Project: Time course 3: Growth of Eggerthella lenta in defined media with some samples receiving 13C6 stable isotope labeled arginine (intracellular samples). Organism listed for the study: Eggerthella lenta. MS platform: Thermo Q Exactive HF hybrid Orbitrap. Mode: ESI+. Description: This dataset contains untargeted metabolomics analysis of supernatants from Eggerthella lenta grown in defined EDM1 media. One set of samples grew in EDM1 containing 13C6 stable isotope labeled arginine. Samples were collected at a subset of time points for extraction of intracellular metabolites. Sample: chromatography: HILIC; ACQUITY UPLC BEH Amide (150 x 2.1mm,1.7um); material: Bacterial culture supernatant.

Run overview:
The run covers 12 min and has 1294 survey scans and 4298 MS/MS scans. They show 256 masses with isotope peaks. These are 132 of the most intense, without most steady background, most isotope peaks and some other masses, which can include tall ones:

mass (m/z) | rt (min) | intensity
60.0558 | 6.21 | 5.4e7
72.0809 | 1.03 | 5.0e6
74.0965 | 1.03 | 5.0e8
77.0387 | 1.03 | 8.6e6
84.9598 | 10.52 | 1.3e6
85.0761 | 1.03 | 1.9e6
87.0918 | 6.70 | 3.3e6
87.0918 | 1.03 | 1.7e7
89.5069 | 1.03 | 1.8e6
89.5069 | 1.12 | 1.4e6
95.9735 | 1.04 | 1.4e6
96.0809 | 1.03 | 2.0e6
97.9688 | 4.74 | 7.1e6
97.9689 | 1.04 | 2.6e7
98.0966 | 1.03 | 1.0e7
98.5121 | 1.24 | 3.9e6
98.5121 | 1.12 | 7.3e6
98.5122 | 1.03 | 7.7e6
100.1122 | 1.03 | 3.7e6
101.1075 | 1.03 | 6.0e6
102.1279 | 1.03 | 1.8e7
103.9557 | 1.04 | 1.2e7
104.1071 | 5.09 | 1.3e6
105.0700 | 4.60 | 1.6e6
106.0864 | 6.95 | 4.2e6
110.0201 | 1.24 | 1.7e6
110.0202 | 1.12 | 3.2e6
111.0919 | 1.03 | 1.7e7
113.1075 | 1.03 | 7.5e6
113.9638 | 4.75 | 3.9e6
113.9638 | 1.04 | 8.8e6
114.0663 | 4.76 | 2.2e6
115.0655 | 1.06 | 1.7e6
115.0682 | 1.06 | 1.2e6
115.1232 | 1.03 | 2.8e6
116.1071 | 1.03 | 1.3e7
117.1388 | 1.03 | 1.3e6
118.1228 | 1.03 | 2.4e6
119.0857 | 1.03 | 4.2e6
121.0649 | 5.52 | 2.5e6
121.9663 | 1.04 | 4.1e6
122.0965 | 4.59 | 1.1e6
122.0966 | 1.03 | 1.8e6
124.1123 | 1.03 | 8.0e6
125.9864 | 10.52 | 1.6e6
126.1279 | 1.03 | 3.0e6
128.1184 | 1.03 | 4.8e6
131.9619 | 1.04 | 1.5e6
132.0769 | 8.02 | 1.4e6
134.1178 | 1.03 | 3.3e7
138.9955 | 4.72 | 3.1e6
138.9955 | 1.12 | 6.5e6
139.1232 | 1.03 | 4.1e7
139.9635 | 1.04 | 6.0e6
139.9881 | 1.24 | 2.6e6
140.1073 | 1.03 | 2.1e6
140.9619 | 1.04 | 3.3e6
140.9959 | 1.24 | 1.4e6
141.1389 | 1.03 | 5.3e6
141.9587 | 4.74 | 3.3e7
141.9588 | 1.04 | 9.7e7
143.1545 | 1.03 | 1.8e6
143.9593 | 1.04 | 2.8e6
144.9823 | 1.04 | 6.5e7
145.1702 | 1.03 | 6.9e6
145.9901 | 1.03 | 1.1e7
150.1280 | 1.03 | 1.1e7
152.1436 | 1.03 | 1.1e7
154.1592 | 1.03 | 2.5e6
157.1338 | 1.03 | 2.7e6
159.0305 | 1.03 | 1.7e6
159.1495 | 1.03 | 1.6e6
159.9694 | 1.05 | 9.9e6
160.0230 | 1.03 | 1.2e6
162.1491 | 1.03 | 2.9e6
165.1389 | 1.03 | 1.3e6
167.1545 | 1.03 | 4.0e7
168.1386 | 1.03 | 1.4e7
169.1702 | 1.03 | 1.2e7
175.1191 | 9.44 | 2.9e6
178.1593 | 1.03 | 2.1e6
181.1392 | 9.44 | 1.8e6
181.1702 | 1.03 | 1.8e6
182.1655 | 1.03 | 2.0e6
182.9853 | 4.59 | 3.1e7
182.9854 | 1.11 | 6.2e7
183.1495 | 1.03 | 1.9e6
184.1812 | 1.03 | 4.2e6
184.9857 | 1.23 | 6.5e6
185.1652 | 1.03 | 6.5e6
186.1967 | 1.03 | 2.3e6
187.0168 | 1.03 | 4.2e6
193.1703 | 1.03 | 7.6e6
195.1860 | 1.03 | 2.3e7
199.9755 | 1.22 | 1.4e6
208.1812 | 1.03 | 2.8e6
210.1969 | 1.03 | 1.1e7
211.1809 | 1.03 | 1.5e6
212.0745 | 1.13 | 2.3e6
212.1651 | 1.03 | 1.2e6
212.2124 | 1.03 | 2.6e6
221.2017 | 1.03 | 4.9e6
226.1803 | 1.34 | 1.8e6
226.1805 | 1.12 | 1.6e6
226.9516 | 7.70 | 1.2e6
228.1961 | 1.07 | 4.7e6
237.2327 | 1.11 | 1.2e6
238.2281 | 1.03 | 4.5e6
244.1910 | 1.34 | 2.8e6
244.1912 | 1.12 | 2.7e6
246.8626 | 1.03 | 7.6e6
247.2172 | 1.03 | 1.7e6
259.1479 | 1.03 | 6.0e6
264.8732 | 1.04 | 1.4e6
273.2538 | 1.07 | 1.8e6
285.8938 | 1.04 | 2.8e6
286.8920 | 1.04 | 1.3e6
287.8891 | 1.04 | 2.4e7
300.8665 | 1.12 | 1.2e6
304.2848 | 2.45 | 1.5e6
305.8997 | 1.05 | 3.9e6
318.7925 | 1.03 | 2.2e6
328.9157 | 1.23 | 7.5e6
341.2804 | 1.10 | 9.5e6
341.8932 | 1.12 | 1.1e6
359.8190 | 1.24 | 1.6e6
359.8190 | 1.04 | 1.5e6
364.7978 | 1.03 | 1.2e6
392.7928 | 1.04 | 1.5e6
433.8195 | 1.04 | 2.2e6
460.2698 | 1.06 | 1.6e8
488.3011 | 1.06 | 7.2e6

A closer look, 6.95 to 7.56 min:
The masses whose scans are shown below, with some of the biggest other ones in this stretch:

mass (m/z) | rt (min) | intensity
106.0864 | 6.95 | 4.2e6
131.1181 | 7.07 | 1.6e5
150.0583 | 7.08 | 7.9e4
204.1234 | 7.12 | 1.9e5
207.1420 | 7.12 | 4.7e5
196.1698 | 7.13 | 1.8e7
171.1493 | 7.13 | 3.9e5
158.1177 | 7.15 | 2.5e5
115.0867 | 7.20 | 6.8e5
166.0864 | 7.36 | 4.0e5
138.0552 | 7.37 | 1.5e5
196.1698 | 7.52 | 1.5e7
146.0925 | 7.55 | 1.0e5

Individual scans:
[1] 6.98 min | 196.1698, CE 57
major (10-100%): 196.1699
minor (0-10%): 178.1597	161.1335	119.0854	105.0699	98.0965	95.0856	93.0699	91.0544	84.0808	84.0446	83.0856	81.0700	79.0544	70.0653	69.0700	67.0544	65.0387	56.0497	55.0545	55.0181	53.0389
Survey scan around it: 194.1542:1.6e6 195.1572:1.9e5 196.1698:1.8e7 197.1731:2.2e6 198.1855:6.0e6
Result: C12H22NO+; most likely C12H21NO as [M+H]+. No structure assigned. Confidence 0.74.
Chance of each structure for C12H21NO [M+H]+: 5-[(E)-oct-1-enyl]pyrrolidin-2-one, CCCCCCC=CC1CCC(=O)N1: 16% | something else: 84%
Assigned peaks: 196.1699: precursor | 178.1597: C12H20N+ | 161.1335: C12H17+ | 119.0854: C9H11+ | 105.0699: C8H9+ | 98.0965: C6H12N+ | 95.0856: C7H11+ | 93.0699: C7H9+ | 91.0544: C7H7+ | 84.0808: C5H10N+ | 84.0446: C4H6NO+ | 83.0856: C6H11+ | 81.0700: C6H9+ | 79.0544: C6H7+ | 70.0653: C4H8N+ | 69.0700: C5H9+ | 67.0544: C5H7+ | 65.0387: C5H5+ | 56.0497: C3H6N+ | 55.0545: C4H7+ | 55.0181: C3H3O+ | 53.0389: C4H5+

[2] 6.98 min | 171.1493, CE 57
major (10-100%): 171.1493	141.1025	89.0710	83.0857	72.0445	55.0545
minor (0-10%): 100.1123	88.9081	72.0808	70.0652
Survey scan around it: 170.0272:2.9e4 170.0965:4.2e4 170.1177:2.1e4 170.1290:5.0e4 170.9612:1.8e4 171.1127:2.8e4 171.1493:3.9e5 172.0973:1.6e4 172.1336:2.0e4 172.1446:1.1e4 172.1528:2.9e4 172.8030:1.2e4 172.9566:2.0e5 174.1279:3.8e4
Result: C9H19N2O+; most likely C9H18N2O as [M+H]+. No structure assigned. Confidence 0.89.
Chance of each structure for C9H18N2O [M+H]+: 3-Cyclohexyl-1,1-dimethylurea, CN(C)C(=O)NC1CCCCC1: 28% | something else: 72%
Assigned peaks: 171.1493: precursor | 141.1025: C7H13N2O+ | 100.1123: C6H14N+ | 89.0710: C3H9N2O+ | 83.0857: C6H11+ | 72.0808: C4H10N+ | 72.0445: C3H6NO+ | 70.0652: C4H8N+ | 55.0545: C4H7+

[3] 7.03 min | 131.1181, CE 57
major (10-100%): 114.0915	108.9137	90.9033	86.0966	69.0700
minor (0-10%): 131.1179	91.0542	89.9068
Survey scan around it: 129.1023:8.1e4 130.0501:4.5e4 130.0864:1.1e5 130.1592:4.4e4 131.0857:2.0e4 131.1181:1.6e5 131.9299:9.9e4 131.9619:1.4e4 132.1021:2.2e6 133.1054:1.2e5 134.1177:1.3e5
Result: C6H15N2O+; most likely C6H14N2O as [M+H]+. No structure assigned. Confidence 0.98.
Chance of each structure for C6H14N2O [M+H]+: isoleucinamide, CCC(C)C(N)C(N)=O: 7% | N-(5-aminopentyl)formamide, NCCCCCNC=O: 4% | CC(C)CC(N)C(N)=O: 4% | something else: 85%
Assigned peaks: 131.1179: precursor | 114.0915: C6H12NO+ | 86.0966: C5H12N+ | 69.0700: C5H9+

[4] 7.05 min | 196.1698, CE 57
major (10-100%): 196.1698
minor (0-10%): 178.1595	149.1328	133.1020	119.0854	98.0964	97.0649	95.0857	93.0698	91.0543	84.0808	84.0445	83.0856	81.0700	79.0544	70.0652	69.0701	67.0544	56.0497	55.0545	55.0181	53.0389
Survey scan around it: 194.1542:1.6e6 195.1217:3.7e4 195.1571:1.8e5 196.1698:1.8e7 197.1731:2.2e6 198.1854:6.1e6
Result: C12H22NO+; most likely C12H21NO as [M+H]+. No structure assigned. Confidence 0.74.
Chance of each structure for C12H21NO [M+H]+: 5-[(E)-oct-1-enyl]pyrrolidin-2-one, CCCCCCC=CC1CCC(=O)N1: 16% | something else: 84%
Assigned peaks: 196.1698: precursor | 178.1595: C12H20N+ | 149.1328: C11H17+ | 133.1020: C10H13+ | 119.0854: C9H11+ | 98.0964: C6H12N+ | 97.0649: C6H9O+ | 95.0857: C7H11+ | 93.0698: C7H9+ | 91.0543: C7H7+ | 84.0808: C5H10N+ | 84.0445: C4H6NO+ | 83.0856: C6H11+ | 81.0700: C6H9+ | 79.0544: C6H7+ | 70.0652: C4H8N+ | 69.0701: C5H9+ | 67.0544: C5H7+ | 56.0497: C3H6N+ | 55.0545: C4H7+ | 55.0181: C3H3O+ | 53.0389: C4H5+

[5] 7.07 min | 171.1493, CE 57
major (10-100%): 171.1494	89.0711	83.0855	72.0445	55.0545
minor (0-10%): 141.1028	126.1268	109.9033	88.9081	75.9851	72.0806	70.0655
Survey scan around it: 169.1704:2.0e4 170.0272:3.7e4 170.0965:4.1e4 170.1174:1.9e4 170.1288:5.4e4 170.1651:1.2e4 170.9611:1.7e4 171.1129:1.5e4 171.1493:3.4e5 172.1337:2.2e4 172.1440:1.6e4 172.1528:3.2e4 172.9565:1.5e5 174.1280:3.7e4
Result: C9H19N2O+; most likely C9H18N2O as [M+H]+. No structure assigned. Confidence 0.89.
Chance of each structure for C9H18N2O [M+H]+: 3-Cyclohexyl-1,1-dimethylurea, CN(C)C(=O)NC1CCCCC1: 28% | something else: 72%
Assigned peaks: 171.1494: precursor | 141.1028: C7H13N2O+ | 89.0711: C3H9N2O+ | 83.0855: C6H11+ | 72.0445: C3H6NO+ | 55.0545: C4H7+

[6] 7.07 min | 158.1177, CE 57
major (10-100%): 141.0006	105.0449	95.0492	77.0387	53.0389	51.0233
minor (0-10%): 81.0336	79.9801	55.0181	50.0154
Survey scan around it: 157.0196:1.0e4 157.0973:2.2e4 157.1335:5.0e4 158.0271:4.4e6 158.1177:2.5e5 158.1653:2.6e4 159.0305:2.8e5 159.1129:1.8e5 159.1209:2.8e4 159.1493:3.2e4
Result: Ion formula C8H16NO2+; adduct and structure open. Confidence 0.98.
Assigned peaks: 95.0492: C6H7O+ | 81.0336: C5H5O+ | 77.0387: C6H5+ | 53.0389: C4H5+ | 51.0233: C4H3+

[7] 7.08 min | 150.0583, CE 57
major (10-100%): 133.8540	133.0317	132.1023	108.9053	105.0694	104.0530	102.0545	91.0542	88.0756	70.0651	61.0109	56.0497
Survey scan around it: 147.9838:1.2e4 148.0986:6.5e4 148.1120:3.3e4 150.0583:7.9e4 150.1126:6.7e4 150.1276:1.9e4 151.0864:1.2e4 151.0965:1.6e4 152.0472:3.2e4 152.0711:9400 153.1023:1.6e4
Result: Methionine, CSCCC(N)C(=O)O; C5H11NO2S, [M+H]+. No standard was run. Confidence 0.93. Class: Carboxylic acids and derivatives.
Chance of each structure for C5H11NO2S [M+H]+: Methionine, CSCCC(N)C(=O)O: 93% | something else: 7%
Assigned peaks: 133.0317: C5H9O2S+ | 104.0530: C4H10NS+ | 102.0545: C4H8NO2+ | 88.0756: C4H10NO+ | 70.0651: C4H8N+ | 61.0109: C2H5S+ | 56.0497: C3H6N+

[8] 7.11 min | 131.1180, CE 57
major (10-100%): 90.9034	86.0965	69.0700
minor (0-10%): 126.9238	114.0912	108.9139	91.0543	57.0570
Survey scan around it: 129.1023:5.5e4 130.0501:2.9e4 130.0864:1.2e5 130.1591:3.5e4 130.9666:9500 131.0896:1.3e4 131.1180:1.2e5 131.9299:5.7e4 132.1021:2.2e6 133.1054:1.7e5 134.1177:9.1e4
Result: C6H15N2O+; most likely C6H14N2O as [M+H]+. No structure assigned. Confidence 0.98.
Chance of each structure for C6H14N2O [M+H]+: isoleucinamide, CCC(C)C(N)C(N)=O: 7% | N-(5-aminopentyl)formamide, NCCCCCNC=O: 4% | CC(C)CC(N)C(N)=O: 4% | something else: 85%
Assigned peaks: 114.0912: C6H12NO+ | 86.0965: C5H12N+ | 69.0700: C5H9+

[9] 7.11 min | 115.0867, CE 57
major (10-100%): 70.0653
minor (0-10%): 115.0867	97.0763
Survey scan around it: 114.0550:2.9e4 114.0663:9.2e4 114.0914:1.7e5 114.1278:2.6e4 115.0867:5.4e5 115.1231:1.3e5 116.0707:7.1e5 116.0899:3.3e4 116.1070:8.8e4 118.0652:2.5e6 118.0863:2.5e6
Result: Ion formula C5H11N2O+; adduct and structure open. Confidence 1.00.
Chance of each structure: 3-aminopiperidin-2-one, NC1CCCNC1=O as [M+H]+: 34% | Ornithine, NCCCC(N)C(=O)O as [M+H-H2O]+: 28% | prolinamide, NC(=O)C1CCCN1 as [M+H]+: 7% | something else: 31%
Assigned peaks: 115.0867: precursor | 97.0763: C5H9N2+ | 70.0653: C4H8N+

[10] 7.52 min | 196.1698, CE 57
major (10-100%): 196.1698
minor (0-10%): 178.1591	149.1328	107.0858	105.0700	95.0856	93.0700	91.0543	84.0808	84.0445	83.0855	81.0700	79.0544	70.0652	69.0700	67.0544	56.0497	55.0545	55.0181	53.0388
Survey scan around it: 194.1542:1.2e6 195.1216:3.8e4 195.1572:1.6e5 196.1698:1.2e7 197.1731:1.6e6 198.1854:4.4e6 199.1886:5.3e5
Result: C12H22NO+; most likely C12H21NO as [M+H]+. No structure assigned. Confidence 0.75.
Chance of each structure for C12H21NO [M+H]+: 5-[(E)-oct-1-enyl]pyrrolidin-2-one, CCCCCCC=CC1CCC(=O)N1: 17% | something else: 83%
Assigned peaks: 196.1698: precursor | 178.1591: C12H20N+ | 149.1328: C11H17+ | 107.0858: C8H11+ | 105.0700: C8H9+ | 95.0856: C7H11+ | 93.0700: C7H9+ | 91.0543: C7H7+ | 84.0808: C5H10N+ | 84.0445: C4H6NO+ | 83.0855: C6H11+ | 81.0700: C6H9+ | 79.0544: C6H7+ | 70.0652: C4H8N+ | 69.0700: C5H9+ | 67.0544: C5H7+ | 56.0497: C3H6N+ | 55.0545: C4H7+ | 55.0181: C3H3O+ | 53.0388: C4H5+

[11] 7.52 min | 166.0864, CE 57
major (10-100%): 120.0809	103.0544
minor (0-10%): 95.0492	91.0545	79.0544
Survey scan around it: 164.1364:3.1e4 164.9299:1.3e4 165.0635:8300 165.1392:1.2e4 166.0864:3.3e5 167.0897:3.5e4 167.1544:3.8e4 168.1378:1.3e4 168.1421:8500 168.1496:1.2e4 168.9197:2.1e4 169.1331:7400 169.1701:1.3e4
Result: Neutral formula C9H11NO2 ([M+H]+); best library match Phenylalanine, SMILES NC(Cc1ccccc1)C(=O)O.
Assigned peaks: 120.0809: C8H10N+ | 103.0544: C8H7+ | 95.0492: C6H7O+ | 91.0545: C7H7+ | 79.0544: C6H7+

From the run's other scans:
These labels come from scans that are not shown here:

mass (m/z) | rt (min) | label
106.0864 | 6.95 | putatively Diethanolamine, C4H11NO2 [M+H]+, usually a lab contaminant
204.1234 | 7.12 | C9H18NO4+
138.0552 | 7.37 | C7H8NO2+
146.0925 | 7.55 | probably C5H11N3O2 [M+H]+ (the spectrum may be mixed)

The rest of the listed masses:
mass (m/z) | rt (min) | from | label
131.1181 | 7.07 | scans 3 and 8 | probably C6H14N2O [M+H]+
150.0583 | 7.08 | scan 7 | Methionine, C5H11NO2S [M+H]+
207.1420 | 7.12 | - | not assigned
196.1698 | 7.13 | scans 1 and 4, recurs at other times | probably C12H21NO [M+H]+ (perhaps background, or a peak's tail)
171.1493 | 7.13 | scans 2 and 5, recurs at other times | probably C9H18N2O [M+H]+ (perhaps background, or a peak's tail)
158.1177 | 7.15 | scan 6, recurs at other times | C8H16NO2+ (perhaps background, or a peak's tail)
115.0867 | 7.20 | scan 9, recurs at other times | C5H11N2O+ (perhaps background, or a peak's tail)
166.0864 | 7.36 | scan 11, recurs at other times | putatively Phenylalanine, C9H11NO2 [M+H]+ (perhaps background, or a peak's tail)
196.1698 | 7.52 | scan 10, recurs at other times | probably C12H21NO [M+H]+ (perhaps background, or a peak's tail)